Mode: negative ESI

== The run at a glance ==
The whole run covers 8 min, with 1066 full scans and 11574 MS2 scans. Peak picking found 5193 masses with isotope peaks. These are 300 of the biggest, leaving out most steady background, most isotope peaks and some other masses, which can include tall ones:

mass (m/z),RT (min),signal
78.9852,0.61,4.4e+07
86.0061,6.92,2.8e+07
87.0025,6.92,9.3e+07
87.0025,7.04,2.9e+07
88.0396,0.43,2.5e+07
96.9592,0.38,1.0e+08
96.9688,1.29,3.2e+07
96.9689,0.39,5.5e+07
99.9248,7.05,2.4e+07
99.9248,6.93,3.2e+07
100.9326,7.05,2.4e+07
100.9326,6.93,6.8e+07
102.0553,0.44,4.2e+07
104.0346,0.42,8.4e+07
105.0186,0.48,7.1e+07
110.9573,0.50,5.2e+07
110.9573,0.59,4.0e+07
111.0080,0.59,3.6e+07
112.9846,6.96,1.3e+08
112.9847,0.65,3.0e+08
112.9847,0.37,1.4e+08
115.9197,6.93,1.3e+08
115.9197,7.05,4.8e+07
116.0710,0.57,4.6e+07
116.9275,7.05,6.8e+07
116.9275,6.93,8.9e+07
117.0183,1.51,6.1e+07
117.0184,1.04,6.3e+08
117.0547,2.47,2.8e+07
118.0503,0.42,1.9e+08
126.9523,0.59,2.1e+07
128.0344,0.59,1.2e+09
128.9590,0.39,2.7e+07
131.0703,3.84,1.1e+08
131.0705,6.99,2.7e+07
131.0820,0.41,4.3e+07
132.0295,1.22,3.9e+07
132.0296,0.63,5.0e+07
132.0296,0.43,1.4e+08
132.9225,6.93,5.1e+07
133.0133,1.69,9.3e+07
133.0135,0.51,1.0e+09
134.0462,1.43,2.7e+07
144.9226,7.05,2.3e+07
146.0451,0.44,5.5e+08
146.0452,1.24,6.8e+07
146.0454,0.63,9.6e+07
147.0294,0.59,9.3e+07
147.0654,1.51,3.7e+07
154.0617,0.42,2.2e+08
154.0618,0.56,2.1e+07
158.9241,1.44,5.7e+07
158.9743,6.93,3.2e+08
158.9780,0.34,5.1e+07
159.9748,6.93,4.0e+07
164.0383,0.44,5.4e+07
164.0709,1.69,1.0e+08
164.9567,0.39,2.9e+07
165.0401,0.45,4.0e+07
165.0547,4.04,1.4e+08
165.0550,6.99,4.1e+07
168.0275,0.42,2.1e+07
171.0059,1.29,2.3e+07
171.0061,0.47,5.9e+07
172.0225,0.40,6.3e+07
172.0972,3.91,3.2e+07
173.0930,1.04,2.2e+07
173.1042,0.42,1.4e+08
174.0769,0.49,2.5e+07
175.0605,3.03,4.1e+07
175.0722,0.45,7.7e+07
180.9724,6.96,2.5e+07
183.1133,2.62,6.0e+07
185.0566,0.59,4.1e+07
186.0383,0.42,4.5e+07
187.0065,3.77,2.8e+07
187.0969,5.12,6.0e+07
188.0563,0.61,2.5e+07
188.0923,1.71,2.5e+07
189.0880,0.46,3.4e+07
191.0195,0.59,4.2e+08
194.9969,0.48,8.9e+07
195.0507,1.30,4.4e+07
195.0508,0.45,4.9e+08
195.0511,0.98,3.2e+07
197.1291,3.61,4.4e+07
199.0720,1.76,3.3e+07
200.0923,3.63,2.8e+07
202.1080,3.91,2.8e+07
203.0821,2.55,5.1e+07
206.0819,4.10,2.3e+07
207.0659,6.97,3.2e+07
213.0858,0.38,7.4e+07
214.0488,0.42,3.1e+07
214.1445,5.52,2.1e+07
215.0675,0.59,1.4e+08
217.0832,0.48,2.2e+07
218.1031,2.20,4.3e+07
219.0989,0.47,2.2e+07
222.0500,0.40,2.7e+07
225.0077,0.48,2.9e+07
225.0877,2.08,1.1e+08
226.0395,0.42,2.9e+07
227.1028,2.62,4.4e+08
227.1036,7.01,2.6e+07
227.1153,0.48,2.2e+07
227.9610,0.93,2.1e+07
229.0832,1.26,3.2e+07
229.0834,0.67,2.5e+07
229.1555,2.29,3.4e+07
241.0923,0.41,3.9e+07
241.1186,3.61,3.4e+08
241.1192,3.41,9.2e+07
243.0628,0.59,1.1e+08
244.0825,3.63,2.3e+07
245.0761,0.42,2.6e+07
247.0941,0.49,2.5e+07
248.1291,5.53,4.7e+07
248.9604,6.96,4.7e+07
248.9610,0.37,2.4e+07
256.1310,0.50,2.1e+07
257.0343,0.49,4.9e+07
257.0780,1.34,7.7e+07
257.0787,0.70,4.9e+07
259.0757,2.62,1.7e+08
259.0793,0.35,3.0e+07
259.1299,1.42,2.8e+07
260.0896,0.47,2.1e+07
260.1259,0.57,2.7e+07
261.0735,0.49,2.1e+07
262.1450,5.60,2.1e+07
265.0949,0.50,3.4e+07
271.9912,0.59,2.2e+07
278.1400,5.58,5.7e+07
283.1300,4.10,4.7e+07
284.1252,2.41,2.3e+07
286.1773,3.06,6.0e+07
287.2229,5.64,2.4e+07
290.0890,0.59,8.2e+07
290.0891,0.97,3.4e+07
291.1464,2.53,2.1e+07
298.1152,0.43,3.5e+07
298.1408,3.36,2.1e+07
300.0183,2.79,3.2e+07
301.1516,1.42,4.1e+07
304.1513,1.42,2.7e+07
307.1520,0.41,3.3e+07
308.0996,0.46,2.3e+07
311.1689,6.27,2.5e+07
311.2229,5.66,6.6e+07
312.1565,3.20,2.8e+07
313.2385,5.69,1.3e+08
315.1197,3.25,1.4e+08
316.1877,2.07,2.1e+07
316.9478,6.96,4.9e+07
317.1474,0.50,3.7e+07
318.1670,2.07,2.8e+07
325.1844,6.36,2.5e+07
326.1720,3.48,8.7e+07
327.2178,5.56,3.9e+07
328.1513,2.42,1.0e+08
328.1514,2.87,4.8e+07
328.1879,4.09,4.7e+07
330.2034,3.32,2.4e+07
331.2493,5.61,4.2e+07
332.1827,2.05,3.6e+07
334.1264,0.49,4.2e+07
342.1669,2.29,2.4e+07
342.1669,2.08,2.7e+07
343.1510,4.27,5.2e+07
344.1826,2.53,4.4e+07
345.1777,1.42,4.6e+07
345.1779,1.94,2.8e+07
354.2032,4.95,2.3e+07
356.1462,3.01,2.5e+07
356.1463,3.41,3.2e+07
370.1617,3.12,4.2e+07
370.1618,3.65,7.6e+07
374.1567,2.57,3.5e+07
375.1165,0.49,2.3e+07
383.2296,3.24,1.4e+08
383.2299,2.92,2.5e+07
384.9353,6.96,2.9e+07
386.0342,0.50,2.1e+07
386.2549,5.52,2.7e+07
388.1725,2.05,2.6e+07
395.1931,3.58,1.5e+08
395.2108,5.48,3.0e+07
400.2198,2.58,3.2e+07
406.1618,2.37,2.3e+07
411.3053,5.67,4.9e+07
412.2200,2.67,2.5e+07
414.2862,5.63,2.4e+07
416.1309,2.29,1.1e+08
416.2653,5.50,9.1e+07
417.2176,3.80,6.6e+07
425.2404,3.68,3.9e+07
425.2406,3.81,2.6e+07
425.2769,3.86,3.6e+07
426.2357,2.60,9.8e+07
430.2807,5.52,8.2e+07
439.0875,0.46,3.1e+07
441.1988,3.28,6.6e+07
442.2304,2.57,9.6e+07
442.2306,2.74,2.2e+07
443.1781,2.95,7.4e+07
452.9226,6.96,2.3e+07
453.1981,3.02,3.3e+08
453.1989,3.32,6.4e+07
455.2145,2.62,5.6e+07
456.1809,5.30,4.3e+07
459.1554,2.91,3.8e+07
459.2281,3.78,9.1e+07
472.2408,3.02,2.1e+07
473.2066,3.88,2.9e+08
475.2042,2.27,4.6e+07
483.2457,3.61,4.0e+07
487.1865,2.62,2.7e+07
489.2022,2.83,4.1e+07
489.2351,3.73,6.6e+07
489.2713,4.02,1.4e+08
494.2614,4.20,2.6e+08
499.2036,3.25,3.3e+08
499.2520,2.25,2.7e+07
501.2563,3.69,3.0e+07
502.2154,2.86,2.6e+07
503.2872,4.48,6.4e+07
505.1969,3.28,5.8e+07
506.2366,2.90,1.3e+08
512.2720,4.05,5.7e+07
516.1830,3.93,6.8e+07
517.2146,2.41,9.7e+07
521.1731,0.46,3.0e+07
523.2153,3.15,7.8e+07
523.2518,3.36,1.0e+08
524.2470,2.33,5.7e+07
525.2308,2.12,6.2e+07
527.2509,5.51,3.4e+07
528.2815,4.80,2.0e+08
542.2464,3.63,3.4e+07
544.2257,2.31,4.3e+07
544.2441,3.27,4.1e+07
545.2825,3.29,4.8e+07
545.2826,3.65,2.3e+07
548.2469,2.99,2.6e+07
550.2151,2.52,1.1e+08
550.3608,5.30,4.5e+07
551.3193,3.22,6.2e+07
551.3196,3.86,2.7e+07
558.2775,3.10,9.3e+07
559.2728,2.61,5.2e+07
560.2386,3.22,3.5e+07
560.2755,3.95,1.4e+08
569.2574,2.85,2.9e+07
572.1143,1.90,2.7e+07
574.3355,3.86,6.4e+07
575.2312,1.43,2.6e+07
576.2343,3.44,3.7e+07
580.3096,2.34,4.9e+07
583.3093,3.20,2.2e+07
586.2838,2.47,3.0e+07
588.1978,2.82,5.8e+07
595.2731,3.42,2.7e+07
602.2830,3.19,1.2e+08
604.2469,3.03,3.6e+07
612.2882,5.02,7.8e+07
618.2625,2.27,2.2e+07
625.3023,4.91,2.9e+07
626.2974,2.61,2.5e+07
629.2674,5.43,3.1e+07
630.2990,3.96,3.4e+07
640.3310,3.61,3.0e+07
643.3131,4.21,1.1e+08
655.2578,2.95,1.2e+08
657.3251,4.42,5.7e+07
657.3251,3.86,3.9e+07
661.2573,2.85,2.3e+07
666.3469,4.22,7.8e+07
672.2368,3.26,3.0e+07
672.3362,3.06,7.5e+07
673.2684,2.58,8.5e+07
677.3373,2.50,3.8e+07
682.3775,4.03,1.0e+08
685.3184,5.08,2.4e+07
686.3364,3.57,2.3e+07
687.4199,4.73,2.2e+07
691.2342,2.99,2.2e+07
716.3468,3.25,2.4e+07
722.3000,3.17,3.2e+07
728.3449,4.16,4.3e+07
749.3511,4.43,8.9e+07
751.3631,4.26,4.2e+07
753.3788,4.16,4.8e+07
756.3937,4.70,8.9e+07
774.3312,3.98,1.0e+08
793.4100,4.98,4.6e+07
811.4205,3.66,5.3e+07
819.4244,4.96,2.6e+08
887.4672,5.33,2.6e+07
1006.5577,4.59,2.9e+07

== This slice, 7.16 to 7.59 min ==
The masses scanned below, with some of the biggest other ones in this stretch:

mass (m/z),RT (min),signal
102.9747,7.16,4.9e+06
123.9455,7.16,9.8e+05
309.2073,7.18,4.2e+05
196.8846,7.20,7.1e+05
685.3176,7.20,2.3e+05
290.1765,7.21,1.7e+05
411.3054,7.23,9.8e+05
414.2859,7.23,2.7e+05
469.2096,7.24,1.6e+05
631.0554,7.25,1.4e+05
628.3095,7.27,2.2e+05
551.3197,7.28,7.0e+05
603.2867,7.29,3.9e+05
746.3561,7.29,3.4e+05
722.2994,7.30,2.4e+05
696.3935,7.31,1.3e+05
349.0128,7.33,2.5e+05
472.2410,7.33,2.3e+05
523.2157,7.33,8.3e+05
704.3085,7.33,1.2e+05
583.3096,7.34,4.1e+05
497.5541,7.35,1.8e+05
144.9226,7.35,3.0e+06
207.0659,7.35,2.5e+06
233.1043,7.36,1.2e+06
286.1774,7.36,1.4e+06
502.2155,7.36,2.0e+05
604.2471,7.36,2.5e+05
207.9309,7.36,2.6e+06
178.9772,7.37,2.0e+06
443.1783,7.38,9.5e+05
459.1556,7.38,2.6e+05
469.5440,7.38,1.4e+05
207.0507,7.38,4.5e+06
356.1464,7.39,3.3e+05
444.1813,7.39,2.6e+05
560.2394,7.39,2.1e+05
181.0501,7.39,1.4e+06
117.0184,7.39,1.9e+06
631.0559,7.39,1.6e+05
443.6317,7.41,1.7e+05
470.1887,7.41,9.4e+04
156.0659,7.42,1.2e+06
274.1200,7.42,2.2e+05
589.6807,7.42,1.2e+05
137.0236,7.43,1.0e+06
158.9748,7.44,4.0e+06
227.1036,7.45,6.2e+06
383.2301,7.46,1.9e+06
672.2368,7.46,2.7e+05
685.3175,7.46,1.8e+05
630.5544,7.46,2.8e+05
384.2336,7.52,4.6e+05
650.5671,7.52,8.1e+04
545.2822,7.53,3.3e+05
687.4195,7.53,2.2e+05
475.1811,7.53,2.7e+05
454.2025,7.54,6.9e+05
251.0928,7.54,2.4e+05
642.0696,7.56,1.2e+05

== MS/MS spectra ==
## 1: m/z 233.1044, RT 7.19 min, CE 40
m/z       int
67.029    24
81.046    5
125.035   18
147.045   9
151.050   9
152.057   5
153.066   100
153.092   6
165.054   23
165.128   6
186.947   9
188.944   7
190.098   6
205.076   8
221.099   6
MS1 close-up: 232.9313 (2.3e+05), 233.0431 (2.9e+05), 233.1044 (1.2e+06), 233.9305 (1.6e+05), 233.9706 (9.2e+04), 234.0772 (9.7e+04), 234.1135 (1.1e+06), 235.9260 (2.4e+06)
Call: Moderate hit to Cyclo(his-pro), C1(=O)C(Cc2cnc[nH]2)NC(=O)C2CCCN12; C11H14N4O2 as [M-H]-. The formula is firmer than the structure.
Assigned peaks:
67.029 C3H3N2- loss of C8H10N2O2
125.035 C5H5N2O2- loss of C6H8N2
151.050 C7H7N2O2- loss of C4H6N2
153.066 C7H9N2O2- loss of C4H4N2
190.098 C10H12N3O- loss of HNCO

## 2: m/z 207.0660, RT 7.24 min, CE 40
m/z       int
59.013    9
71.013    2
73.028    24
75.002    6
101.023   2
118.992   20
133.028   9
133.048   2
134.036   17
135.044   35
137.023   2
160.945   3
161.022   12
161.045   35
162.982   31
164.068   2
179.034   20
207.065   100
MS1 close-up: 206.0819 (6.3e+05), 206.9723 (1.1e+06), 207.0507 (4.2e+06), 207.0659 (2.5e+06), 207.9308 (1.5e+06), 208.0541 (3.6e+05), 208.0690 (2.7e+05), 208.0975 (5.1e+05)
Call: Ion formula C11H11O4-; adduct and structure open. Class: Cinnamic acids and derivatives. The spectrum may be mixed.
Assigned peaks:
59.013 C2H3O2- loss of C9H8O2
71.013 C3H3O2- loss of C8H8O2
73.028 C3H5O2- loss of C8H6O2
101.023 C4H5O3- loss of C7H6O
133.028 C8H5O2- loss of C3H6O2
135.044 C8H7O2- loss of C3H4O2
137.023 C7H5O3- loss of C4H6O
161.022 C9H5O3- loss of C2H6O
179.034 C9H7O4- loss of C2H4
207.065 precursor

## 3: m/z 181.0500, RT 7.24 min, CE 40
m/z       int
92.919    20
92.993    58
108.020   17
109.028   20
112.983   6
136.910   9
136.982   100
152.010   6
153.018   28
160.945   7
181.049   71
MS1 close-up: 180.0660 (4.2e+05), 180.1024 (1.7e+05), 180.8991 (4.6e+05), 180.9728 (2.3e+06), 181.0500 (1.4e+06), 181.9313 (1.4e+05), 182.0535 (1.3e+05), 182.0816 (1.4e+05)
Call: Ion formula C9H9O4-; adduct and structure open. Much of the strong signal is not assigned to this ion. The spectrum may be mixed.

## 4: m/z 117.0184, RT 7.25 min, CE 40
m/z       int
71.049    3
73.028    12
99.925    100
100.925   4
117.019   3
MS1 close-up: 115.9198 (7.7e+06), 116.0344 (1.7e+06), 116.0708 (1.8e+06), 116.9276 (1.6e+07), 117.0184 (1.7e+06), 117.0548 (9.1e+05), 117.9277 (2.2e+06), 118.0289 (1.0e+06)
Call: Ion formula C4H5O4-; adduct and structure open. The spectrum may be mixed.

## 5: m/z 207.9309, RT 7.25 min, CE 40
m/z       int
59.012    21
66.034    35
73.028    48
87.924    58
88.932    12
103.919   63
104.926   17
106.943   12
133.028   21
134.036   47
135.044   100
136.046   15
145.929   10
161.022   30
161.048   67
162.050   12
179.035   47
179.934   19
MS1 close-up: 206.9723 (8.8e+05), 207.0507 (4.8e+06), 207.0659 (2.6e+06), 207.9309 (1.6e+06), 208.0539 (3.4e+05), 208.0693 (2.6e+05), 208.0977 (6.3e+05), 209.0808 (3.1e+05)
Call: Mass differences fit CO to 179.934. No confident formula. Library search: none.

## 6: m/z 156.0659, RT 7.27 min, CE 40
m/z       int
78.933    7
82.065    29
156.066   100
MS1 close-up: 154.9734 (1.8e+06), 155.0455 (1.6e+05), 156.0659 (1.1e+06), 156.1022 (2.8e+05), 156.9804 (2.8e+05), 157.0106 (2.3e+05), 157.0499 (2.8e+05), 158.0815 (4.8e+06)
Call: Likely formula C7H11NO3 ([M-H]-, ion C7H10NO3-). A better scan would help confirm this.
Assigned peaks:
82.065 C5H8N- loss of C2H2O3
156.066 precursor
Possible structures for C7H11NO3 [M-H]- (probability):
3,6-dioxa-1-azaspiro[4.5]decan-2-one, O=C1NC2(CCCCO2)CO1 (7%)
CC(CO)C1C=C(N)C(=O)O1 (in silico) (3%)
other (90%)

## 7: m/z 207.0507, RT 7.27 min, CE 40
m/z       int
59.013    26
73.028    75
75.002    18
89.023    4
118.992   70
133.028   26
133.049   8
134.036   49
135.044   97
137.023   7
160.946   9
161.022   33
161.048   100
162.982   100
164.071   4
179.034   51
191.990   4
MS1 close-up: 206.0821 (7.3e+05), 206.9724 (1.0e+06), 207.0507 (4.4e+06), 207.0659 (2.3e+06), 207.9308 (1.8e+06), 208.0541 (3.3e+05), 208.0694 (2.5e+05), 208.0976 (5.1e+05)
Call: Best ion formula, uncertain: C7H11O7-.

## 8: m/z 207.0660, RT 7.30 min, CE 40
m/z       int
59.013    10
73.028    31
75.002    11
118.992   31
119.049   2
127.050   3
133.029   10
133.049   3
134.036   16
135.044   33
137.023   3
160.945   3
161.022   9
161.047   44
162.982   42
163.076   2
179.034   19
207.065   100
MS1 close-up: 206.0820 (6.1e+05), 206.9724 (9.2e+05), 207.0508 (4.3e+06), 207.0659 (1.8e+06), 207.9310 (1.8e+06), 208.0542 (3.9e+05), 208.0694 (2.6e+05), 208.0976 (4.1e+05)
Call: Ion formula C11H11O4-; adduct and structure open. Class: Cinnamic acids and derivatives. The spectrum may be mixed.
Assigned peaks:
59.013 C2H3O2- loss of C9H8O2
73.028 C3H5O2- loss of C8H6O2
119.049 C8H7O- loss of C3H4O3
133.029 C8H5O2- loss of C3H6O2
135.044 C8H7O2- loss of C3H4O2
137.023 C7H5O3- loss of C4H6O
161.022 C9H5O3- loss of C2H6O
163.076 C10H11O2- loss of CO2
179.034 C9H7O4- loss of C2H4
207.065 precursor

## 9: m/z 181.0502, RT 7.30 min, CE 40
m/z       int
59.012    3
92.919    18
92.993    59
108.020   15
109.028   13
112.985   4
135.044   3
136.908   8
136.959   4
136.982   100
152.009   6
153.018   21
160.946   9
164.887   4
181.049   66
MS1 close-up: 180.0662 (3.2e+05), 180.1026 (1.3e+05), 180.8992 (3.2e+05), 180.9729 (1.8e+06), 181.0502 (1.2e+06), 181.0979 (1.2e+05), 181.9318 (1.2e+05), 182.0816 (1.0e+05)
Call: Ion formula C9H9O4-; adduct and structure open. Much of the strong signal is not assigned to this ion. The spectrum may be mixed.

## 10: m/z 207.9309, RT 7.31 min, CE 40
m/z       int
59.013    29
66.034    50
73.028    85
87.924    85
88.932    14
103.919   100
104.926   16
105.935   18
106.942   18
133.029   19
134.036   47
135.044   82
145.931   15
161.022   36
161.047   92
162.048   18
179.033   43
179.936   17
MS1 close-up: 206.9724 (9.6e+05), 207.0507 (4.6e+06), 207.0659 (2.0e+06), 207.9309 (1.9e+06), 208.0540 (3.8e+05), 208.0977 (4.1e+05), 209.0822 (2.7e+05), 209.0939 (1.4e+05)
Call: No confident formula. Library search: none.

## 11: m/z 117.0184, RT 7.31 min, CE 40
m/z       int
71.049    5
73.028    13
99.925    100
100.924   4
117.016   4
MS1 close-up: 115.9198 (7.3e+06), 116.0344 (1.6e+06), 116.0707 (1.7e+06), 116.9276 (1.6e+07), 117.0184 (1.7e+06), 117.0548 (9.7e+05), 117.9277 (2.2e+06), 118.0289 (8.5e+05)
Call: Best ion formula, uncertain: C4H5O4-. A better scan would help confirm this. The spectrum may be mixed.

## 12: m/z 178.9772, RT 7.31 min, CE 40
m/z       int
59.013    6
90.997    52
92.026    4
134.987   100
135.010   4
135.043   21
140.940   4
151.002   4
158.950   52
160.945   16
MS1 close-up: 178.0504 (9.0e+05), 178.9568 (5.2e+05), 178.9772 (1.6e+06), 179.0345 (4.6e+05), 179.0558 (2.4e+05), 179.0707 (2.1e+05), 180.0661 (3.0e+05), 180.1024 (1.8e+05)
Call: Reads as inorganic or metal-containing ion. The spectrum may be mixed.

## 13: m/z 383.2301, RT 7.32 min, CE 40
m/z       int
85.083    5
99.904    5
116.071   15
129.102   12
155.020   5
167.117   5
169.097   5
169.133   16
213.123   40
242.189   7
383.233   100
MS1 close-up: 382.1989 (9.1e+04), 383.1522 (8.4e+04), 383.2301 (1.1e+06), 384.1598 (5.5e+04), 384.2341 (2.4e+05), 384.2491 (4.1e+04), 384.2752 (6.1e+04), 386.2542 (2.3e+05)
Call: Small ions: 116.071 C5H10NO2-. Ranked ion formulas (unconfirmed): C18H31N4O5- 0.44. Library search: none.

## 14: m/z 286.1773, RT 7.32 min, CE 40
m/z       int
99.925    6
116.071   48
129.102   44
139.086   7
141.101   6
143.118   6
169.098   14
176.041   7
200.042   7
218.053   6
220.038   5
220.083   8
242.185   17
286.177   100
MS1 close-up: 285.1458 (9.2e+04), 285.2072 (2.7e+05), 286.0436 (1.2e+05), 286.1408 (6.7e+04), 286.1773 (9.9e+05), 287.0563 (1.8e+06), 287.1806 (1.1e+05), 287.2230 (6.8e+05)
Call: Ion formula C13H24N3O4-; adduct and structure open. Class: Polypeptides.
Assigned peaks:
116.071 C5H10NO2- loss of C8H14N2O2
129.102 C6H13N2O- loss of C7H11NO3
139.086 C7H11N2O- loss of C6H13NO3
141.101 C7H13N2O- loss of C6H11NO3
143.118 C7H15N2O- loss of C6H9NO3
169.098 C8H13N2O2- loss of C5H11NO2
242.185 C12H24N3O2- loss of CO2
286.177 precursor

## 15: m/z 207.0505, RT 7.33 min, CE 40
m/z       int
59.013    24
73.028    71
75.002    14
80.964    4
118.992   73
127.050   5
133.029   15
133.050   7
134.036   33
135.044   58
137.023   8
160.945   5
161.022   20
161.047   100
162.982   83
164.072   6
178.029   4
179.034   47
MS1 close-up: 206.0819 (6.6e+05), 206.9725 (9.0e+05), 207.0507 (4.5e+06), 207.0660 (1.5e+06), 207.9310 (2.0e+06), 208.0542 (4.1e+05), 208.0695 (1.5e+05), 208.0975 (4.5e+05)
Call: Best ion formula, uncertain: C7H11O7-.

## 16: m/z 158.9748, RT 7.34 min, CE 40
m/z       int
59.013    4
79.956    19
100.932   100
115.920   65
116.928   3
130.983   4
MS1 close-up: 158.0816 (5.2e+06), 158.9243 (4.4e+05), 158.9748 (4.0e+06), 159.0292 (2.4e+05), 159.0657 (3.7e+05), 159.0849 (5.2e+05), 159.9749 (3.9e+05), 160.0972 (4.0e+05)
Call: Reads as inorganic or metal-containing ion.

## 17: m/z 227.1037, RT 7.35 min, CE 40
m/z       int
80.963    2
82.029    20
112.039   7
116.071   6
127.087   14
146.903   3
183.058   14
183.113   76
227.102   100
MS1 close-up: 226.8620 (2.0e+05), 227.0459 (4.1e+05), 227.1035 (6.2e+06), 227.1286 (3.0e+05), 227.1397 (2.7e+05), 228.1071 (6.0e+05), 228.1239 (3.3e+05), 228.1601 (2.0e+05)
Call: Likely Pyroglutamylvaline, CC(C)C(NC(=O)C1CCC(=O)N1)C(=O)O or a close isomer (C10H16N2O4, [M-H]-). Class: Carboxylic acids and derivatives.
Assigned peaks:
82.029 C4H4NO- loss of C6H11NO3
112.039 C5H6NO2- loss of C5H9NO2
116.071 C5H10NO2- loss of C5H5NO2
127.087 C6H11N2O- loss of C4H4O3
183.113 C9H15N2O2- loss of CO2
227.102 precursor

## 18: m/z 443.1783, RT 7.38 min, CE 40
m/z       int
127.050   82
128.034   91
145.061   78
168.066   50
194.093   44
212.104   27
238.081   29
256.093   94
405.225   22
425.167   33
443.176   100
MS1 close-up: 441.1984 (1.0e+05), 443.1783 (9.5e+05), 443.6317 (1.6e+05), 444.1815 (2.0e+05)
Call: Reads as magnesium adduct ion (MgC16H34NO9Cl-).

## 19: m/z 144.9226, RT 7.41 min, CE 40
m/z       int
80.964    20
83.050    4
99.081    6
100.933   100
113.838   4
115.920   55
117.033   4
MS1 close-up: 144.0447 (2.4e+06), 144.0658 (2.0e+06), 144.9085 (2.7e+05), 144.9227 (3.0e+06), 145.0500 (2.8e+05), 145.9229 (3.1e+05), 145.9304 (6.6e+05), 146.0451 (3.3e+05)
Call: Reads as inorganic or metal-containing ion.

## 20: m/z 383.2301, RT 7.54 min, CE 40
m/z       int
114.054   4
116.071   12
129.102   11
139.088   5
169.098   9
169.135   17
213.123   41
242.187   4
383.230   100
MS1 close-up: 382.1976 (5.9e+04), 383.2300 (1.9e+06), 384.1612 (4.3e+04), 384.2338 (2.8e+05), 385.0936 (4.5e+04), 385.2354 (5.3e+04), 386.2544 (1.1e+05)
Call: Ion formula C18H31N4O5-; adduct and structure open. Class: Polypeptides.
Assigned peaks:
114.054 C5H8NO2-
116.071 C5H10NO2-
129.102 C6H13N2O-
213.123 C10H17N2O3- loss of C8H14N2O2
383.230 precursor

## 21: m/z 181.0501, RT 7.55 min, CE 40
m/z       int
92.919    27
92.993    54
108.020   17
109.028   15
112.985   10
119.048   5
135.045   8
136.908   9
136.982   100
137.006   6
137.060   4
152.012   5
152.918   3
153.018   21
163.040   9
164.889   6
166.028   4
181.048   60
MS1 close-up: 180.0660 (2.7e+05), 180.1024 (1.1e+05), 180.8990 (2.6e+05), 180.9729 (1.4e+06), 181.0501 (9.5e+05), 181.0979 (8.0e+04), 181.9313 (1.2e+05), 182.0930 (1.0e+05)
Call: Ion formula C9H9O4-; adduct and structure open. Much of the strong signal is not assigned to this ion. The spectrum may be mixed.

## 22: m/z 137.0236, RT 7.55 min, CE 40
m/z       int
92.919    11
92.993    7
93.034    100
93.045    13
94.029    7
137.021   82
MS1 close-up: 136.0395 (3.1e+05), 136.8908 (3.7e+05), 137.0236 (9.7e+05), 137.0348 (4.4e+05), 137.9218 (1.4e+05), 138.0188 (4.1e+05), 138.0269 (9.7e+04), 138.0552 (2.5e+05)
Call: Mass differences fit CO2 to 93.034. Ranked ion formulas (unconfirmed): C7H5O3- 0.74. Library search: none. The spectrum may be mixed.

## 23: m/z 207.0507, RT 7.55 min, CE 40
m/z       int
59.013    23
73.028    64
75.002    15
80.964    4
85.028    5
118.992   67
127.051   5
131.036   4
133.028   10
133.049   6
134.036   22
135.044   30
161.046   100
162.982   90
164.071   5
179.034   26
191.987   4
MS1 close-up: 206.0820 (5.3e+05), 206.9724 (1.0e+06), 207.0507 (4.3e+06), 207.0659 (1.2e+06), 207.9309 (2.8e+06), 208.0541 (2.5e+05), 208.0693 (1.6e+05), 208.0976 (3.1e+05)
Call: Best ion formula, uncertain: C7H11O7-.

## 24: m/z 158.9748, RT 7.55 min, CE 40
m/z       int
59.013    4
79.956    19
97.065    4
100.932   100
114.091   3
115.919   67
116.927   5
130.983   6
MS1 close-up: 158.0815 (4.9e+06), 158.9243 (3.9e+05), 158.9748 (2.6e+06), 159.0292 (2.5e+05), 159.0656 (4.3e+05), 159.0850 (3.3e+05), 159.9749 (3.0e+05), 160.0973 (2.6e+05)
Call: Reads as inorganic or metal-containing ion.

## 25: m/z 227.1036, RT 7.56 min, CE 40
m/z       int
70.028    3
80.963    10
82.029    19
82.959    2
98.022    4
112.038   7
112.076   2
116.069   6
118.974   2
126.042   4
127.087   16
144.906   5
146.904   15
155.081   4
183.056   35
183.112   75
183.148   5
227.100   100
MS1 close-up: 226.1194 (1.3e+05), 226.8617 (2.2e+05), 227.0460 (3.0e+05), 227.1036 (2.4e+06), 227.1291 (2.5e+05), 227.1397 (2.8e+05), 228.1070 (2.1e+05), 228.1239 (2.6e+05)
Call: Best ion formula, uncertain: C10H15N2O4-.
Assigned peaks:
70.028 C3H4NO- loss of C7H11NO3
82.029 C4H4NO- loss of C6H11NO3
112.038 C5H6NO2- loss of C5H9NO2
127.087 C6H11N2O- loss of C4H4O3
155.081 C7H11N2O2- loss of C3H4O2
183.112 C9H15N2O2- loss of CO2
227.100 precursor

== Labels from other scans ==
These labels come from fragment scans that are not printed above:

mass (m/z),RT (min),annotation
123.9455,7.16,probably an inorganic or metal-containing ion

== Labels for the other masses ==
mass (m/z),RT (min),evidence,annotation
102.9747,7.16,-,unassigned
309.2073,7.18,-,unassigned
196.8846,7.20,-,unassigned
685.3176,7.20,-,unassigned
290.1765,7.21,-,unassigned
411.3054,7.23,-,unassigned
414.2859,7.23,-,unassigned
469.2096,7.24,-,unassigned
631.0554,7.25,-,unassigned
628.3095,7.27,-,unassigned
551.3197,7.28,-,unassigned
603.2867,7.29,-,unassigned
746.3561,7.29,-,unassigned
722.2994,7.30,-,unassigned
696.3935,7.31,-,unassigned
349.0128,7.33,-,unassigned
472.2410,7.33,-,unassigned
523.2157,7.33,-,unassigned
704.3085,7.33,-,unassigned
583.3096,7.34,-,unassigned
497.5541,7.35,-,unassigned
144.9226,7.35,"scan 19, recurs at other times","probably an inorganic or metal-containing ion (perhaps background, or a peak's tail)"
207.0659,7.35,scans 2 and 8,C11H11O4- (the spectrum may be mixed)
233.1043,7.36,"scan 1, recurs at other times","tentatively Cyclo(his-pro) or an isomer, C11H14N4O2 [M-H]- (perhaps background, or a peak's tail)"
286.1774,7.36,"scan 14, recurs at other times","C13H24N3O4- (perhaps background, or a peak's tail)"
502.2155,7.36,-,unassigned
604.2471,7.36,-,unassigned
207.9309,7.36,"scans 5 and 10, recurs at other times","unassigned (perhaps background, or a peak's tail)"
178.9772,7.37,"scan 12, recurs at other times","probably an inorganic or metal-containing ion (perhaps background, or a peak's tail)"
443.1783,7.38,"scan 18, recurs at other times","probably a magnesium adduct ion (perhaps background, or a peak's tail)"
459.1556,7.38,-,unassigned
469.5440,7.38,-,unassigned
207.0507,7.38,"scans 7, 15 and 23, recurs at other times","tentatively C7H11O7- (perhaps background, or a peak's tail)"
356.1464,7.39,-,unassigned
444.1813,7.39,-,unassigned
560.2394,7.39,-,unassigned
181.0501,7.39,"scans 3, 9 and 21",probably C9H9O4- (the spectrum may be mixed)
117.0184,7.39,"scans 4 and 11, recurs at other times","probably C4H5O4- (the spectrum may be mixed) (perhaps background, or a peak's tail)"
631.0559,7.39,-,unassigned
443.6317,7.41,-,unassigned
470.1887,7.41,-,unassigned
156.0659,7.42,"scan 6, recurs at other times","probably C7H11NO3 [M-H]- (perhaps background, or a peak's tail)"
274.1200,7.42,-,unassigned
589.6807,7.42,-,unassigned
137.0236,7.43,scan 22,unassigned
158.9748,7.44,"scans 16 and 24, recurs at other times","probably an inorganic or metal-containing ion (perhaps background, or a peak's tail)"
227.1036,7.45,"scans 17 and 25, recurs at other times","likely Pyroglutamylvaline or an isomer, C10H16N2O4 [M-H]- (perhaps background, or a peak's tail)"
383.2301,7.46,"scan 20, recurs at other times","C18H31N4O5- (perhaps background, or a peak's tail)"
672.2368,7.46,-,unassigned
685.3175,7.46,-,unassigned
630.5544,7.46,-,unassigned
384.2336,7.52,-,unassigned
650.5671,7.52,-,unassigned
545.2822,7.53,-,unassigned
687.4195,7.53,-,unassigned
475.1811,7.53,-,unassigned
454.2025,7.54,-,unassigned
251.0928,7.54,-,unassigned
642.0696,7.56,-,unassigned